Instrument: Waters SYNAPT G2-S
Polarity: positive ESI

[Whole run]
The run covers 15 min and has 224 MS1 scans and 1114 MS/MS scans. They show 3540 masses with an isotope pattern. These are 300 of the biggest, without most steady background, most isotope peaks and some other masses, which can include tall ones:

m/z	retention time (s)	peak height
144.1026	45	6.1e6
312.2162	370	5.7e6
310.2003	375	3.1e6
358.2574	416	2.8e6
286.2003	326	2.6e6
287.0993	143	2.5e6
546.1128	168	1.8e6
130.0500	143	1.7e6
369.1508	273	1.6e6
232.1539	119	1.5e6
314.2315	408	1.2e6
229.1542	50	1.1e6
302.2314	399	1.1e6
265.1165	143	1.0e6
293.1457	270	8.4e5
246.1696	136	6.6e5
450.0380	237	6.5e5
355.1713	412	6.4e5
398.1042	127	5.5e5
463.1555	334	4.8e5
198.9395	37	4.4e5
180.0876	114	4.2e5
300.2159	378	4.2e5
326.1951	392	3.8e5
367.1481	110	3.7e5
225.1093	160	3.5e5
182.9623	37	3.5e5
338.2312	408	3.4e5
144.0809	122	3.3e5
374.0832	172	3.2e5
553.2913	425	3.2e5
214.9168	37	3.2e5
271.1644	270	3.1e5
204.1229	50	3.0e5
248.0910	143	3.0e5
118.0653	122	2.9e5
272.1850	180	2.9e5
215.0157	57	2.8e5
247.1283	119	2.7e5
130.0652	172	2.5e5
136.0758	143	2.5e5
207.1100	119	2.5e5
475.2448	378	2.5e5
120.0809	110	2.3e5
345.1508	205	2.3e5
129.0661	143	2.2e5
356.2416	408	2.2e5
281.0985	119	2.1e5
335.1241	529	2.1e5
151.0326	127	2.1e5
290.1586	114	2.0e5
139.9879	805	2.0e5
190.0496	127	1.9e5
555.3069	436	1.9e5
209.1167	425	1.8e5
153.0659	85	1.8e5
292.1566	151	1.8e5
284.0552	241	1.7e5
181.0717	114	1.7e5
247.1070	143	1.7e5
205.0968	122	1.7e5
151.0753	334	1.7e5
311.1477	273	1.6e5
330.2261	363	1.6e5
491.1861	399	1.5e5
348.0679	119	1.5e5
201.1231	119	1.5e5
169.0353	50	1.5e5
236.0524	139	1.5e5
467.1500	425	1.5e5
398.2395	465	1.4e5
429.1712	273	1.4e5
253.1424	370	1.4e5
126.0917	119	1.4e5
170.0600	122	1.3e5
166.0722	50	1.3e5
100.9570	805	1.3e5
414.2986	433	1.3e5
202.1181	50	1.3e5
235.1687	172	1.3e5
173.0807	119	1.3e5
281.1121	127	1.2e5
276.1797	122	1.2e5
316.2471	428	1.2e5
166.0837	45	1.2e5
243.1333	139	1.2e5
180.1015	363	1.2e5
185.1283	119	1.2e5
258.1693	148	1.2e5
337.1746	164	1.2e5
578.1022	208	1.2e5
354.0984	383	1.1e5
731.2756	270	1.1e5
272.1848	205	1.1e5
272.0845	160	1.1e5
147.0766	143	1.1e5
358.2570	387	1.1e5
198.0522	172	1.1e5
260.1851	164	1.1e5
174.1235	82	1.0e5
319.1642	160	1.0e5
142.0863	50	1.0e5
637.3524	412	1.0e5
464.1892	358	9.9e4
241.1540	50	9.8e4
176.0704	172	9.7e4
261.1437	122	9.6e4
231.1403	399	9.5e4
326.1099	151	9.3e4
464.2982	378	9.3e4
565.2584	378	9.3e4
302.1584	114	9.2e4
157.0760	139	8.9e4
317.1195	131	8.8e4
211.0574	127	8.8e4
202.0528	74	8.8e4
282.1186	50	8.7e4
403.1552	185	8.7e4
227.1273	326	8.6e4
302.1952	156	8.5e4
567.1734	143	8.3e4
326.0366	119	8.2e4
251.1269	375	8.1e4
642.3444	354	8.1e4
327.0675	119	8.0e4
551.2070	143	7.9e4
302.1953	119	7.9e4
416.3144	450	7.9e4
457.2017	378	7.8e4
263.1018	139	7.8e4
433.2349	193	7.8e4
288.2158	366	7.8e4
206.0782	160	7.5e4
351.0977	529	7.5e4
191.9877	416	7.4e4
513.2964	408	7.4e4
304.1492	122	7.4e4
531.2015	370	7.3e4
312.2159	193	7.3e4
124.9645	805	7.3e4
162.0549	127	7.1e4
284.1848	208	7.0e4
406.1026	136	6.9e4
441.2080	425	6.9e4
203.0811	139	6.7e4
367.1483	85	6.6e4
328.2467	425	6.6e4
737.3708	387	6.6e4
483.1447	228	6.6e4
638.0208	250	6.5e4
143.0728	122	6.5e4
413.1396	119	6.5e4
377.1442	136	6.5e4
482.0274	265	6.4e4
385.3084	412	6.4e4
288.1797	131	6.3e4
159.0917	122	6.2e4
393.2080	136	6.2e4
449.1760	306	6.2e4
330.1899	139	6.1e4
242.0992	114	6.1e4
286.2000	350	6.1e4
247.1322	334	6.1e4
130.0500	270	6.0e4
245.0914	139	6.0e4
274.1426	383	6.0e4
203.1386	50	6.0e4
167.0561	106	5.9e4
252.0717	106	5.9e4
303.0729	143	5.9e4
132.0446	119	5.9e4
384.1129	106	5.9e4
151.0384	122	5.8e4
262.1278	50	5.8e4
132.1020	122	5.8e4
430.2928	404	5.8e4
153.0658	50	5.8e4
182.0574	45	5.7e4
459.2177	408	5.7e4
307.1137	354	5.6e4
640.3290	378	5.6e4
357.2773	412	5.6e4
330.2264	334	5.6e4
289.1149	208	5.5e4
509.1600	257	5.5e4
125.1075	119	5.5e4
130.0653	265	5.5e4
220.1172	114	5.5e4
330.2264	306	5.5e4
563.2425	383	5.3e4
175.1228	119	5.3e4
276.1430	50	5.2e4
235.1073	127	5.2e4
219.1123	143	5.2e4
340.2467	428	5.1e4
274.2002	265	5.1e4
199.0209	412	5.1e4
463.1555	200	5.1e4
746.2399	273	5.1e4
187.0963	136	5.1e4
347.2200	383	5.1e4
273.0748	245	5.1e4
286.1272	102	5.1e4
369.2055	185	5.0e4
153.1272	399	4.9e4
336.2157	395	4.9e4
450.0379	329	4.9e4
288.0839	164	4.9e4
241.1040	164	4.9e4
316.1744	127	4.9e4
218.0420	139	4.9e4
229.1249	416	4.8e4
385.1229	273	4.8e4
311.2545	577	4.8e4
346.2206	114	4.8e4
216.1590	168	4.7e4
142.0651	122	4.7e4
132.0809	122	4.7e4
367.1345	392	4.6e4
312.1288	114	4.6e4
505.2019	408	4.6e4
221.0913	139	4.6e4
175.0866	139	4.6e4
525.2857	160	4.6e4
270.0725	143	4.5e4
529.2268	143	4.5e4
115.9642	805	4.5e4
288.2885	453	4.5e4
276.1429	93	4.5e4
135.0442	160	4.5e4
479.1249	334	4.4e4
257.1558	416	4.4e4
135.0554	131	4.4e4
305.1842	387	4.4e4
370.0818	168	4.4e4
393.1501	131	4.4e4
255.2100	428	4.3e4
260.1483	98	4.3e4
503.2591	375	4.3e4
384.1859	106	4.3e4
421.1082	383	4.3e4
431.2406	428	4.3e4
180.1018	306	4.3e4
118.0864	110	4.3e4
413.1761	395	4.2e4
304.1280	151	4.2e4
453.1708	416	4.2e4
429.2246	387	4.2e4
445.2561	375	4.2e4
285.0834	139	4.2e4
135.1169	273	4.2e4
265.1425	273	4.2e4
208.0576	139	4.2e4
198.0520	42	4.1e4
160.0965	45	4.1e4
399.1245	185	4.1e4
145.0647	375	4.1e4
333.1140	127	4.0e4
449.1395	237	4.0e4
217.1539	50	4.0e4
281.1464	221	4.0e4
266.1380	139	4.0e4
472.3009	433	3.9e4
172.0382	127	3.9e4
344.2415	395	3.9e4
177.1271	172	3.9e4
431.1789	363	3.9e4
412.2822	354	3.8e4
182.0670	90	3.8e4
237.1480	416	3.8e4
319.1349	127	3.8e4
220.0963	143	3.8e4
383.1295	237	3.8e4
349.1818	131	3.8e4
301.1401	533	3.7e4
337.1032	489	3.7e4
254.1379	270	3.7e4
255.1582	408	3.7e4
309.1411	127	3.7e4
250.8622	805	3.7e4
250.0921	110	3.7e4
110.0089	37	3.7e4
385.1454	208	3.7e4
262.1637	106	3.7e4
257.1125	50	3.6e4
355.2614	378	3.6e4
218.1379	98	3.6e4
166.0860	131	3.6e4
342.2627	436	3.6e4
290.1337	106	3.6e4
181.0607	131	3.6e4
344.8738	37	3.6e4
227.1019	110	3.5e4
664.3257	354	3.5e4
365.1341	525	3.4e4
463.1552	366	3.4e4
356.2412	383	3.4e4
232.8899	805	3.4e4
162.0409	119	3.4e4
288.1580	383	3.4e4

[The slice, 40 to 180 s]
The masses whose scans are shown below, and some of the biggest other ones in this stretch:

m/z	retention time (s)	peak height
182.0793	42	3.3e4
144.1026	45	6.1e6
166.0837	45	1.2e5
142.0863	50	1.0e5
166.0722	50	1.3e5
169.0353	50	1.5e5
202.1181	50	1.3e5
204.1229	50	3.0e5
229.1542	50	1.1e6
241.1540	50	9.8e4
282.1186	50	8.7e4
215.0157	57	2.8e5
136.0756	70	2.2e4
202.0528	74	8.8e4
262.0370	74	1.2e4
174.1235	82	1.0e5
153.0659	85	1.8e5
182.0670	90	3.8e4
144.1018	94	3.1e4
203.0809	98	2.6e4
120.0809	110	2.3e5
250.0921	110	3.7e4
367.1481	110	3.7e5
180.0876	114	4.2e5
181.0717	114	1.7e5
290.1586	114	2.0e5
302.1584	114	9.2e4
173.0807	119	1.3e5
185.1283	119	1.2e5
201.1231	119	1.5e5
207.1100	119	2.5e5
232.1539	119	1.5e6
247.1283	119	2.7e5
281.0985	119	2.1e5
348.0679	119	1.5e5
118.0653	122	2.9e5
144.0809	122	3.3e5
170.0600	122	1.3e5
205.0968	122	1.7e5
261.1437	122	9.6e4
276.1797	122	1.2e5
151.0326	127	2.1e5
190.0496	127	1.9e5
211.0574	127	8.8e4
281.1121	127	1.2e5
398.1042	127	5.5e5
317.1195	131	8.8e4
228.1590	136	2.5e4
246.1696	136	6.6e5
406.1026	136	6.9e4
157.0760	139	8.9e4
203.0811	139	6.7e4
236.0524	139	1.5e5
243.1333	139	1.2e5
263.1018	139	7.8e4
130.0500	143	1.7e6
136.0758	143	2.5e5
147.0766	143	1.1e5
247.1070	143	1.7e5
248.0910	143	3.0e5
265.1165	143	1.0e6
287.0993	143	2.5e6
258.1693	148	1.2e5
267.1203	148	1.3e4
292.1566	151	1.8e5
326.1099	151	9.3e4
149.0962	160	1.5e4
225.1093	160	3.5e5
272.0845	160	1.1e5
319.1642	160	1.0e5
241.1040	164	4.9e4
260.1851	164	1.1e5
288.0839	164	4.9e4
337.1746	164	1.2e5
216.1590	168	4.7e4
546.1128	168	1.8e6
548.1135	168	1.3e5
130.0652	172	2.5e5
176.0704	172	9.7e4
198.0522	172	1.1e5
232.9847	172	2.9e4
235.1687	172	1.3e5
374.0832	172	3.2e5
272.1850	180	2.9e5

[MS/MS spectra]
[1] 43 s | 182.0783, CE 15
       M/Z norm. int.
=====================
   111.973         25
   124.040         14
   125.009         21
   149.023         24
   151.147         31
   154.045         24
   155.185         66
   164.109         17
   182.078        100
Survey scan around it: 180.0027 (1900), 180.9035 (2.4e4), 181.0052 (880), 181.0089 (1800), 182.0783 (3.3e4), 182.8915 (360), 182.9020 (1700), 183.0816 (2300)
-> Composition C7H13NNaO3+; not identified further. Another ion of the same compound would help confirm this. Much of the strong signal is not assigned to this ion.

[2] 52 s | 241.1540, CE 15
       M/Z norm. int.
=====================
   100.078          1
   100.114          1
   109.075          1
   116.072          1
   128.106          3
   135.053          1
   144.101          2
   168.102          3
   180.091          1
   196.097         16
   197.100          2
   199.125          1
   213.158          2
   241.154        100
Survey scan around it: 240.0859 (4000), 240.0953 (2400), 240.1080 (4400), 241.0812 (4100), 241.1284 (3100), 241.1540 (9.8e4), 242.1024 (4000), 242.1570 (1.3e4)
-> Composition C12H21N2O3+; not identified further. Confidence 0.95.

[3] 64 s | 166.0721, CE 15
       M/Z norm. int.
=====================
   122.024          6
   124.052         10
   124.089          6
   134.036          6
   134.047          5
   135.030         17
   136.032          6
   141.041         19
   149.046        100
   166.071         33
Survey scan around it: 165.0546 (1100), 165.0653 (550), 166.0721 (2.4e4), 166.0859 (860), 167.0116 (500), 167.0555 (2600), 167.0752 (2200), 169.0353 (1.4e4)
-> C6H8N5O+; most likely C6H7N5O as [M+H]+. No structure assigned. Confidence 0.94. Likely class: Imidazopyrimidines.
Possible structures for C6H7N5O [M+H]+ (probability):
  0.24 O6-MeG, COc1nc(N)nc2nc[nH]c12
  0.08 7-MeG, Cn1cnc2nc(N)nc(O)c21
  0.05 2,5-diamino-3,7-dihydropyrrolo[2,3-d]pyrimidin-4-one, Nc1nc2[nH]cc(N)c2c(=O)[nH]1
  0.63 not listed

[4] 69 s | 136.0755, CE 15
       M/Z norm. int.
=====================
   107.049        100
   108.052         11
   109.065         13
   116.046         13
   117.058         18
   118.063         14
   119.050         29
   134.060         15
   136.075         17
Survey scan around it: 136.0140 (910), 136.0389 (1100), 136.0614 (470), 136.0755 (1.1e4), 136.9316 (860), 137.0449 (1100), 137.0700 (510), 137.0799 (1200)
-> Composition C8H10NO+; not identified further. May be an in-source fragment. Confidence 0.91.

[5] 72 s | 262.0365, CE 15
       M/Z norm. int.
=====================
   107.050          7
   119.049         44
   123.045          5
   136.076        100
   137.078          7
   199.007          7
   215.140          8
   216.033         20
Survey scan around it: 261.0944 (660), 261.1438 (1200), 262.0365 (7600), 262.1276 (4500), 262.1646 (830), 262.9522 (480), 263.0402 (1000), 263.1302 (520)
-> C9H12NO6S+; most likely C9H11NO6S as [M+H]+. No structure assigned. Confidence 0.97. Likely class: Carboxylic acids and derivatives.
Possible structures for C9H11NO6S [M+H]+ (probability):
  0.50 tyrosine O-sulfate, NC(Cc1ccc(OS(=O)(=O)O)cc1)C(=O)O
  0.50 not listed

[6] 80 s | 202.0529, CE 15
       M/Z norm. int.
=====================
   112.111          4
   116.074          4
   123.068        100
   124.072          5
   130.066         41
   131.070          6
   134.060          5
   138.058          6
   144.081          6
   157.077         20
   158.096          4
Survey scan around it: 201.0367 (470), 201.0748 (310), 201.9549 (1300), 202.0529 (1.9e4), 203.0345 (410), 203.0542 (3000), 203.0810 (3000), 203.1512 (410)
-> Ion formula probably C8H12NO3S+. Confidence 0.57.

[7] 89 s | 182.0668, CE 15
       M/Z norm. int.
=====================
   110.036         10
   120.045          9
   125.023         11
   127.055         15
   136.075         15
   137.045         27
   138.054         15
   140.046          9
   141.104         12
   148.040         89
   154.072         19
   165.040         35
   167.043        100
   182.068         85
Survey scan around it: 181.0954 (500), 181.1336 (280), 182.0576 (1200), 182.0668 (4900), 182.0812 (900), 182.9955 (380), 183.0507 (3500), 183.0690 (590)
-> C6H8N5O2+; most likely C6H7N5O2 as [M+H]+. No structure assigned. Confidence 0.94.
Possible structures for C6H7N5O2 [M+H]+ (probability):
  0.07 2-amino-8-methoxy-1,7-dihydropurin-6-one, COc1nc2nc(N)[nH]c(=O)c2[nH]1
  0.03 2-imino-7-methyl-3H-purine-6,8-diol, Cn1c(=O)[nH]c2[nH]c(N)nc(=O)c21
  0.90 not listed

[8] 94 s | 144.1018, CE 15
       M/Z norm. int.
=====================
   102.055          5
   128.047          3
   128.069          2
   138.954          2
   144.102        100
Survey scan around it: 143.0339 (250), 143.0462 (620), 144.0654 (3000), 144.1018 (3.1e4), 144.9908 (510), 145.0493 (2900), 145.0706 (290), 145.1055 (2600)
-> Composition C7H14NO2+; not identified further. Confidence 0.94.

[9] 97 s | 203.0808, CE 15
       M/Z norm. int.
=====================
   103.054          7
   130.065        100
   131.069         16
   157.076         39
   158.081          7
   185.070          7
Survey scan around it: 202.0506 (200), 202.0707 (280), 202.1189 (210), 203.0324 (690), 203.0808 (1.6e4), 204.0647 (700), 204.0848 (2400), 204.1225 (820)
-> C11H11N2O2+; most likely C11H10N2O2 as [M+H]+. No structure assigned. Confidence 0.89.
Possible structures for C11H10N2O2 [M+H]+ (probability):
  0.10 Imino-tryptophan, N=C(Cc1c[nH]c2ccccc12)C(=O)O
  0.03 2-(1H-1,4-benzodiazepin-3-yl)acetic acid, O=C(O)CC1=CNc2ccccc2C=N1
  0.87 not listed

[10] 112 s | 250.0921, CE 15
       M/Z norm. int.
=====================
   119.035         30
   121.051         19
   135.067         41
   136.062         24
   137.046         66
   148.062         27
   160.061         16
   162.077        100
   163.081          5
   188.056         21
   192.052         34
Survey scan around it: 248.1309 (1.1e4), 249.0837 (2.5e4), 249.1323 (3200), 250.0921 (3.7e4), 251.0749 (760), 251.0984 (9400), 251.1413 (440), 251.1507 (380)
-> Precursor loses C5H7NO3 to 121.051. C10H12N5O3+; most likely C10H11N5O3 as [M+H]+. No structure assigned. Confidence 0.80.

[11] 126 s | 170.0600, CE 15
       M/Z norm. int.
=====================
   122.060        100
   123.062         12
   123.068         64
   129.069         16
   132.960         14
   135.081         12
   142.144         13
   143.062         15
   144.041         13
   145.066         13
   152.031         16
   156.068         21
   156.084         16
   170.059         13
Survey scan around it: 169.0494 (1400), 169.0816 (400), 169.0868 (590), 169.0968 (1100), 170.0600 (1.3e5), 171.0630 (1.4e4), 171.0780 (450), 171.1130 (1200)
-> Ion formula probably C11H8NO+. May be an in-source fragment. Much of the strong signal is not assigned to this ion.

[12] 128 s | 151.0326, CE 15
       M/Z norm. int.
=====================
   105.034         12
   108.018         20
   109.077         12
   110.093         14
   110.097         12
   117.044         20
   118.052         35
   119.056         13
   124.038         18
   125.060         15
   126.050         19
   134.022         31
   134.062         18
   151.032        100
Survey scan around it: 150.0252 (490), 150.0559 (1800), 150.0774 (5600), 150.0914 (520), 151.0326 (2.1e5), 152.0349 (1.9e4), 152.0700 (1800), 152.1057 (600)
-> Precursor loses H2S to 117.044. Ion formula probably C7H7N2S+.

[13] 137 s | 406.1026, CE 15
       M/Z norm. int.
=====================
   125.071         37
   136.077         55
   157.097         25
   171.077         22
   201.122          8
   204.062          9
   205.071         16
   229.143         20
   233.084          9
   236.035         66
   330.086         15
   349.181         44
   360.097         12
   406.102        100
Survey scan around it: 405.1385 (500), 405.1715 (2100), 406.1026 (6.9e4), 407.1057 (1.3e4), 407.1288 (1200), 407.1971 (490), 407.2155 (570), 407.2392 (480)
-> Precursor loses CH2O2 to 360.097. By mass alone: 136.077 C8H10NO+.

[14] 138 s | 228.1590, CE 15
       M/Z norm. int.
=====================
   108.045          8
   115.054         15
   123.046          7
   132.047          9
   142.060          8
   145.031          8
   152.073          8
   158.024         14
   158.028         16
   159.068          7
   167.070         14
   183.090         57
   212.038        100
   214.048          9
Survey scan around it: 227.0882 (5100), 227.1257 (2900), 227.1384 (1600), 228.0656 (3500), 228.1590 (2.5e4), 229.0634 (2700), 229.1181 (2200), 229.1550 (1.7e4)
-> Ion formula probably C12H22NO3+. Much of the strong signal is not assigned to this ion.

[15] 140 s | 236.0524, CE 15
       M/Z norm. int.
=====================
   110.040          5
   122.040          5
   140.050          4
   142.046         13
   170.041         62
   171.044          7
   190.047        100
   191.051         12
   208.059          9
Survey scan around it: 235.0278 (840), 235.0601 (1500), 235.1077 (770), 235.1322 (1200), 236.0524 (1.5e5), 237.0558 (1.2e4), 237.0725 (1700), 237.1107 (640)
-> Precursor loses CH2O2 to 190.047. Candidate ion formulas, none certain: C7H14N3O2S2+, score 0.18.

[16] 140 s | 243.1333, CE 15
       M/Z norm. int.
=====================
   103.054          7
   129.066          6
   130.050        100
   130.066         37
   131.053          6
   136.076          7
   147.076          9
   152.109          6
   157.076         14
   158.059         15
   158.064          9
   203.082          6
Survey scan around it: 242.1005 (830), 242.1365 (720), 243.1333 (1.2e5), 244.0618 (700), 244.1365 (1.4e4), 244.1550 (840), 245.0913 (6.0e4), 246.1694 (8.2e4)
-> C11H19N2O4+; most likely C11H18N2O4 as [M+H]+. No structure assigned. Confidence 0.92. Likely class: Carboxylic acids and derivatives.
Possible structures for C11H18N2O4 [M+H]+ (probability):
  0.16 C=CCCCC(=O)NC(CCC(N)=O)C(=O)O (in silico)
  0.84 not listed

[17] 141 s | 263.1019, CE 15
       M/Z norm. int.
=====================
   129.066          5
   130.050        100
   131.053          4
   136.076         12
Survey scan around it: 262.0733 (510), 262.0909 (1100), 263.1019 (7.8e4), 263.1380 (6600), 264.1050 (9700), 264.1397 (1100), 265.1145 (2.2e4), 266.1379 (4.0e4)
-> Composition C13H15N2O4+; not identified further. Confidence 0.96. Likely class: Carboxylic acids and derivatives.

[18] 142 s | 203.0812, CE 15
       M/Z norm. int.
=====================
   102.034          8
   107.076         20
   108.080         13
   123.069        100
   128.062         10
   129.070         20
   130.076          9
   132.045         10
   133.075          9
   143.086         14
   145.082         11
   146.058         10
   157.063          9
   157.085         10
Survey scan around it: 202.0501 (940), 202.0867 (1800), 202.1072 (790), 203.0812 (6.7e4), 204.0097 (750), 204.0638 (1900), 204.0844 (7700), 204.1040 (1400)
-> Ion formula probably C11H11N2O2+. Another ion of the same compound would help confirm this. Confidence 0.68.

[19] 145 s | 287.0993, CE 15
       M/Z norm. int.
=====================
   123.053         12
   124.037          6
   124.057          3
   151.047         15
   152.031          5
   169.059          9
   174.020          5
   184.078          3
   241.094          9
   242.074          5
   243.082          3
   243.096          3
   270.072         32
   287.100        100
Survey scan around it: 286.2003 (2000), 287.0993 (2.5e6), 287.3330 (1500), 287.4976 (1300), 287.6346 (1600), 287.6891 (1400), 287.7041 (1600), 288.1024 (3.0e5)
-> Elutes with scan 16, and the two masses fit one molecule, C11H18N2O4, as [M+H]+ there and [M+2Na-H]+ here. Without that clue: Precursor loses NH3 to 270.072, CH2O2 to 241.094. Likely Phenylacetylglutamine, NC(=O)CCC(NC(=O)Cc1ccccc1)C(=O)O (C13H16N2O4, [M+Na]+). Confidence 0.79. Likely class: Carboxylic acids and derivatives.
Possible structures for C13H16N2O4 [M+Na]+ (probability):
  0.79 Phenylacetylglutamine, NC(=O)CCC(NC(=O)Cc1ccccc1)C(=O)O
  0.21 not listed

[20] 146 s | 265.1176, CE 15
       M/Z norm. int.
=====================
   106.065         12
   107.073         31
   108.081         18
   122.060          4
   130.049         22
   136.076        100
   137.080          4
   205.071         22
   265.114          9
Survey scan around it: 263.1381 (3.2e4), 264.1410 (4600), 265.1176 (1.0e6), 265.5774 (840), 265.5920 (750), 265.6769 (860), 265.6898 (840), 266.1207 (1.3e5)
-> Appears at about the same time as scan 19, and together they fit one molecule, C13H16N2O4, as [M+Na]+ there and [M+H]+ here. So this ion is probably C13H17N2O4+.

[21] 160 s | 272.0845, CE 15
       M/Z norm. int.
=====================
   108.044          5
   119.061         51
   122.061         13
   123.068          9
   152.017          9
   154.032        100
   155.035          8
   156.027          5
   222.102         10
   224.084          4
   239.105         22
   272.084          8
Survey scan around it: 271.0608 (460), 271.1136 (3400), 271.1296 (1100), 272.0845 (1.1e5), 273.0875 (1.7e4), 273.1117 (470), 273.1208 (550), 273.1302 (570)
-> [M+H]+ of C14H13N3OS; best candidate, uncertain: Cc1c(CSc2nc3ccccc3[nH]2)[nH]ccc1=O. Confidence 0.69. Likely class: Benzimidazoles.
Possible structures for C14H13N3OS [M+H]+ (probability):
  0.69 Cc1c(CSc2nc3ccccc3[nH]2)[nH]ccc1=O
  0.31 not listed

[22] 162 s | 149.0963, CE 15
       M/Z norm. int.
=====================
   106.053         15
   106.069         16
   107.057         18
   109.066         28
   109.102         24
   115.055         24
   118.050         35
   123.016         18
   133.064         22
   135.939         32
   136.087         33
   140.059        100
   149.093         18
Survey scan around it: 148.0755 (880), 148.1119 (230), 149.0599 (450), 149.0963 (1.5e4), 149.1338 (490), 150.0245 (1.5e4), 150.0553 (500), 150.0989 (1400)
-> Ion formula probably C10H13O+. A better scan would help confirm this. Much of the strong signal is not assigned to this ion.

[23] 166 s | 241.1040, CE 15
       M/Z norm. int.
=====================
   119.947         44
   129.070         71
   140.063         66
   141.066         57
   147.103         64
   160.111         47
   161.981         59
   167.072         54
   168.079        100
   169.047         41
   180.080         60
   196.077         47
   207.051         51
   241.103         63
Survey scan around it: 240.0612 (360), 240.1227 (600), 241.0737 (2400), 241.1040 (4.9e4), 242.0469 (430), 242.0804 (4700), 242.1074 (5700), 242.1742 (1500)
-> By mass alone: 129.070 C10H9+.

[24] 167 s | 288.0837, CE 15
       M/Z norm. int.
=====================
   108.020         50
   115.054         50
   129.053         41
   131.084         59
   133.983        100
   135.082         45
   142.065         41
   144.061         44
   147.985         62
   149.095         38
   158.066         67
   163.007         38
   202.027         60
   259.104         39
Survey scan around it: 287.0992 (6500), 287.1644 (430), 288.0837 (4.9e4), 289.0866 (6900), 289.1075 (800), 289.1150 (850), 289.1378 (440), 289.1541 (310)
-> Precursor loses C6H12O6 to 108.020. By mass alone: 142.065 C10H8N+, 135.082 C9H11O+.

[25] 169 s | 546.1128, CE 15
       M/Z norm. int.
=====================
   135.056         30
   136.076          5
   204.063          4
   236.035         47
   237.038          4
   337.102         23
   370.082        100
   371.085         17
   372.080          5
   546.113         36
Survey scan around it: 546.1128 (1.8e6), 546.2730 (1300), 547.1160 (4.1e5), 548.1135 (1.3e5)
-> C22H23F3N3O8S+; most likely C22H22F3N3O8S as [M+H]+. No structure assigned. Confidence 0.97.
Possible structures for C22H22F3N3O8S [M+H]+ (probability):
  0.45 Cc1c(OCC(F)(F)F)ccnc1CSc1nc2ccc(OC3OC(C(=O)O)C(O)C(O)C3O)cc2[nH]1
  0.04 Cc1c(OCC(F)(F)F)ccnc1CSc1nc2c(OC3OC(C(=O)O)C(O)C(O)C3O)cccc2[nH]1 (in silico)
  0.03 Cc1c(OCC(F)(F)F)ccnc1CSc1nc2c(O)cccc2n1C1OC(C(=O)O)C(O)C(O)C1O (in silico)
  0.48 not listed

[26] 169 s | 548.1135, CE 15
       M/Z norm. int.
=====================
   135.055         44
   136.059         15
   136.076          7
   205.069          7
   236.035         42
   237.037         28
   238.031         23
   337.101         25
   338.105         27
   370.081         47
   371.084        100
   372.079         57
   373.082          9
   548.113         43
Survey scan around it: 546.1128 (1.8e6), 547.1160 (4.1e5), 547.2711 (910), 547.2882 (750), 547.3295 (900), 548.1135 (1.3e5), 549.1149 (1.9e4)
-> Precursor loses C6H8O6 to 372.079. Ion formula probably C22H23F3N3O8S+. The selected precursor is its M+2 isotope peak. Confidence 0.59.

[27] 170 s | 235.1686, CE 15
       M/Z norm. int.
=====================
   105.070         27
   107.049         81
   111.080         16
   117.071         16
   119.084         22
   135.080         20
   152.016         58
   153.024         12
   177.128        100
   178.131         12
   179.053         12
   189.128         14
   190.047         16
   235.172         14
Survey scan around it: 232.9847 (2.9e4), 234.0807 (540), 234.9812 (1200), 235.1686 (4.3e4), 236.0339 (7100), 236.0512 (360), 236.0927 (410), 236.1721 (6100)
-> Precursor loses C2H6O to 189.128. Ion formula probably C15H23O2+. Confidence 0.81.

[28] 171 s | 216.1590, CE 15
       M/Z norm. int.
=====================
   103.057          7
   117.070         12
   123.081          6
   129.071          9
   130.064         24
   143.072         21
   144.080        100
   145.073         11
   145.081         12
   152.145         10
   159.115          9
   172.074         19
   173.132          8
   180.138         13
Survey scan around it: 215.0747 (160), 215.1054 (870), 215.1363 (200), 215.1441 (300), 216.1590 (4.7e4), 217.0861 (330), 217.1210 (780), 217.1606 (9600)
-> Precursor loses 2 H2O to 180.138. Ion formula probably C11H22NO3+. Much of the strong signal is not assigned to this ion.

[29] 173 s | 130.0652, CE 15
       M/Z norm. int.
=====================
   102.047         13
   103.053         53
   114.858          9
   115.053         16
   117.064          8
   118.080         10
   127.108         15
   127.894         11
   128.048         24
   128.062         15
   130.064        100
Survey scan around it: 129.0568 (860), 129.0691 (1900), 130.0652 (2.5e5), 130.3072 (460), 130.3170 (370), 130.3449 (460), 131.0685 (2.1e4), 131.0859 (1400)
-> Composition C9H8N+; not identified further. A better scan would help confirm this.

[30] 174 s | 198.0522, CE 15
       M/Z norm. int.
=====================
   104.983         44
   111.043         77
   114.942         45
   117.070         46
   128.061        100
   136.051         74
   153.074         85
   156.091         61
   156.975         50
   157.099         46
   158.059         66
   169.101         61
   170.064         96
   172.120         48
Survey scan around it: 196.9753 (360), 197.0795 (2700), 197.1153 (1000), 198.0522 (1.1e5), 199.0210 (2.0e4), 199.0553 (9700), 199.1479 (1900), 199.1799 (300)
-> Composition C10H9NNaO2+; not identified further. Another ion of the same compound would help confirm this. Much of the strong signal is not assigned to this ion.

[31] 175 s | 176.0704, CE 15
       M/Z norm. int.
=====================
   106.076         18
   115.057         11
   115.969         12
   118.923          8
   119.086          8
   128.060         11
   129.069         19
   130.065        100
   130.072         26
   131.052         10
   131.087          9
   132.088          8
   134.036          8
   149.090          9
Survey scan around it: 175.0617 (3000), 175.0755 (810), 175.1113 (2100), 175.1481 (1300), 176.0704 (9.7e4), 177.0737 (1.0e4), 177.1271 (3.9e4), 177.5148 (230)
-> Precursor loses CH2O2 to 130.065. C10H10NO2+; most likely C10H9NO2 as [M+H]+. No structure assigned.

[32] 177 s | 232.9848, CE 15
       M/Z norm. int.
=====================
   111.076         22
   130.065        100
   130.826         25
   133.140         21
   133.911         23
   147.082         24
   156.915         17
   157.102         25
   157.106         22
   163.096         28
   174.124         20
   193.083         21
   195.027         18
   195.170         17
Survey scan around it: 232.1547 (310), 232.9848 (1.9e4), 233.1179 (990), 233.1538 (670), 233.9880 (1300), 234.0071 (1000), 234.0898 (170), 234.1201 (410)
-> No annotation.

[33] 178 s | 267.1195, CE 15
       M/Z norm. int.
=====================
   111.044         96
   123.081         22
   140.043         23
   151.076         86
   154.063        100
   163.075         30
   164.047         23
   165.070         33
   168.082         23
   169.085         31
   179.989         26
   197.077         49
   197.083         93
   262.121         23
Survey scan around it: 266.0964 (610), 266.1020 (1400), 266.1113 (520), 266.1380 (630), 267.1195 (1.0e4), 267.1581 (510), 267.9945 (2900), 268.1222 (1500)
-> No confident match or formula.

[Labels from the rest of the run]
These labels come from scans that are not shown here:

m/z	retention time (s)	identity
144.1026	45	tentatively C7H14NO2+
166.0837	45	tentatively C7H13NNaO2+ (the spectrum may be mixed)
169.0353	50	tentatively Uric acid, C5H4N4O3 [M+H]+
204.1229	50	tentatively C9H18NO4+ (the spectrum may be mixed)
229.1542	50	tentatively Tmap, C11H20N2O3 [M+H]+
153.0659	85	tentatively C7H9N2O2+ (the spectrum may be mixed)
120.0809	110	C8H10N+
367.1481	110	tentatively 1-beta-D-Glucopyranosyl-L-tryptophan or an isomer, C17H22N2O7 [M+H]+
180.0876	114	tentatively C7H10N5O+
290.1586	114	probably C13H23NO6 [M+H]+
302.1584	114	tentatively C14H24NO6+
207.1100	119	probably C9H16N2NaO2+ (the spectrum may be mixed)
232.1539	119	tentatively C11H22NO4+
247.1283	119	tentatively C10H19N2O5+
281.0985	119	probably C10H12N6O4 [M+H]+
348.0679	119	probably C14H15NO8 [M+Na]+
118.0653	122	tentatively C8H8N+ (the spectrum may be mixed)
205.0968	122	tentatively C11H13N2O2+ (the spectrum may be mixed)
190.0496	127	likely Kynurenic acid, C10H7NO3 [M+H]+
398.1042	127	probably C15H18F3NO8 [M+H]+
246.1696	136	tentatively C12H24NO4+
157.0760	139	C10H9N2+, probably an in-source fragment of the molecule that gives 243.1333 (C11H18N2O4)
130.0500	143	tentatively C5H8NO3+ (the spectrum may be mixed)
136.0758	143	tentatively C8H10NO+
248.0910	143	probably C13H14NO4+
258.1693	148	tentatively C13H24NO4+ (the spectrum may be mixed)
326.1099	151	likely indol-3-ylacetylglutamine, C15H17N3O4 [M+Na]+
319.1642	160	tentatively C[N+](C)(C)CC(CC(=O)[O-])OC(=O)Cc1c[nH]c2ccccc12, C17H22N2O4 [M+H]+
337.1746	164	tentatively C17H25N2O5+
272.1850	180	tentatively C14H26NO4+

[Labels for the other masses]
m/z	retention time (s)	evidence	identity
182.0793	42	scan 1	probably C7H13NNaO3+ (the spectrum may be mixed)
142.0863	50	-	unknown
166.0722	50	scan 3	probably C6H7N5O [M+H]+
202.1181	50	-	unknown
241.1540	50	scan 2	C12H21N2O3+
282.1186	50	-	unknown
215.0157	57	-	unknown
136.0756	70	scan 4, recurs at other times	C8H10NO+ (perhaps background, or a peak's tail)
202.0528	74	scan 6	tentatively C8H12NO3S+
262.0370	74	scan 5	probably C9H11NO6S [M+H]+
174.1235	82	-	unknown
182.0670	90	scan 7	probably C6H7N5O2 [M+H]+
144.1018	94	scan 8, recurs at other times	C7H14NO2+ (perhaps background, or a peak's tail)
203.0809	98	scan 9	probably C11H10N2O2 [M+H]+
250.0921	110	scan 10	probably C10H11N5O3 [M+H]+
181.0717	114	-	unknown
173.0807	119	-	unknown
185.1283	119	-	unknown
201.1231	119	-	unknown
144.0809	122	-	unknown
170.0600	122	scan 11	tentatively C11H8NO+ (the spectrum may be mixed)
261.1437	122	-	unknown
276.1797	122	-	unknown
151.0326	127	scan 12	tentatively C7H7N2S+
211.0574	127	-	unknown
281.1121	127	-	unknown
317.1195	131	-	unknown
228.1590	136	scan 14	tentatively C12H22NO3+ (the spectrum may be mixed)
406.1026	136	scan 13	unknown
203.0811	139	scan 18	tentatively C11H11N2O2+
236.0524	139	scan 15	unknown
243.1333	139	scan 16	probably C11H18N2O4 [M+H]+
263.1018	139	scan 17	C13H15N2O4+
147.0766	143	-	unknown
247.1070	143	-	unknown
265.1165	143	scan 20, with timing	probably [M+H]+ of the molecule that gives 287.0993 (likely Phenylacetylglutamine)
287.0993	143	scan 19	likely Phenylacetylglutamine, C13H16N2O4 [M+Na]+
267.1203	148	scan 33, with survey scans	probably an isotope peak of 265.1165
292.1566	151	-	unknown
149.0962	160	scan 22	tentatively C10H13O+ (the spectrum may be mixed)
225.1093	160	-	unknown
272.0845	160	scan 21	tentatively Cc1c(CSc2nc3ccccc3[nH]2)[nH]ccc1=O, C14H13N3OS [M+H]+
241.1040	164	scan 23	unknown
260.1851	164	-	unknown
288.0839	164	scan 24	unknown
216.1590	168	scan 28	tentatively C11H22NO3+ (the spectrum may be mixed)
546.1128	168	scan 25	probably C22H22F3N3O8S [M+H]+
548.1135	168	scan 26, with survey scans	probably an isotope peak of 546.1128
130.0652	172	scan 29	probably C9H8N+
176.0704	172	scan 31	probably C10H9NO2 [M+H]+
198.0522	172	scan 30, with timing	probably [M+Na]+ of the molecule that gives 176.0704 (C10H9NO2)
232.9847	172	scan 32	unknown
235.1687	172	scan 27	tentatively C15H23O2+
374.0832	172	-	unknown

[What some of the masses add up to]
- At 139 s, 2 masses probably come from one molecule, C11H18N2O4: 243.1333 [M+H]+ and 157.0760 fragment.
- At 143 s, 2 masses probably come from one molecule, likely Phenylacetylglutamine (C13H16N2O4): 287.0993 [M+Na]+ and 265.1165 [M+H]+.
- At 172 s, 2 masses probably come from one molecule, C10H9NO2: 176.0704 [M+H]+ and 198.0522 [M+Na]+.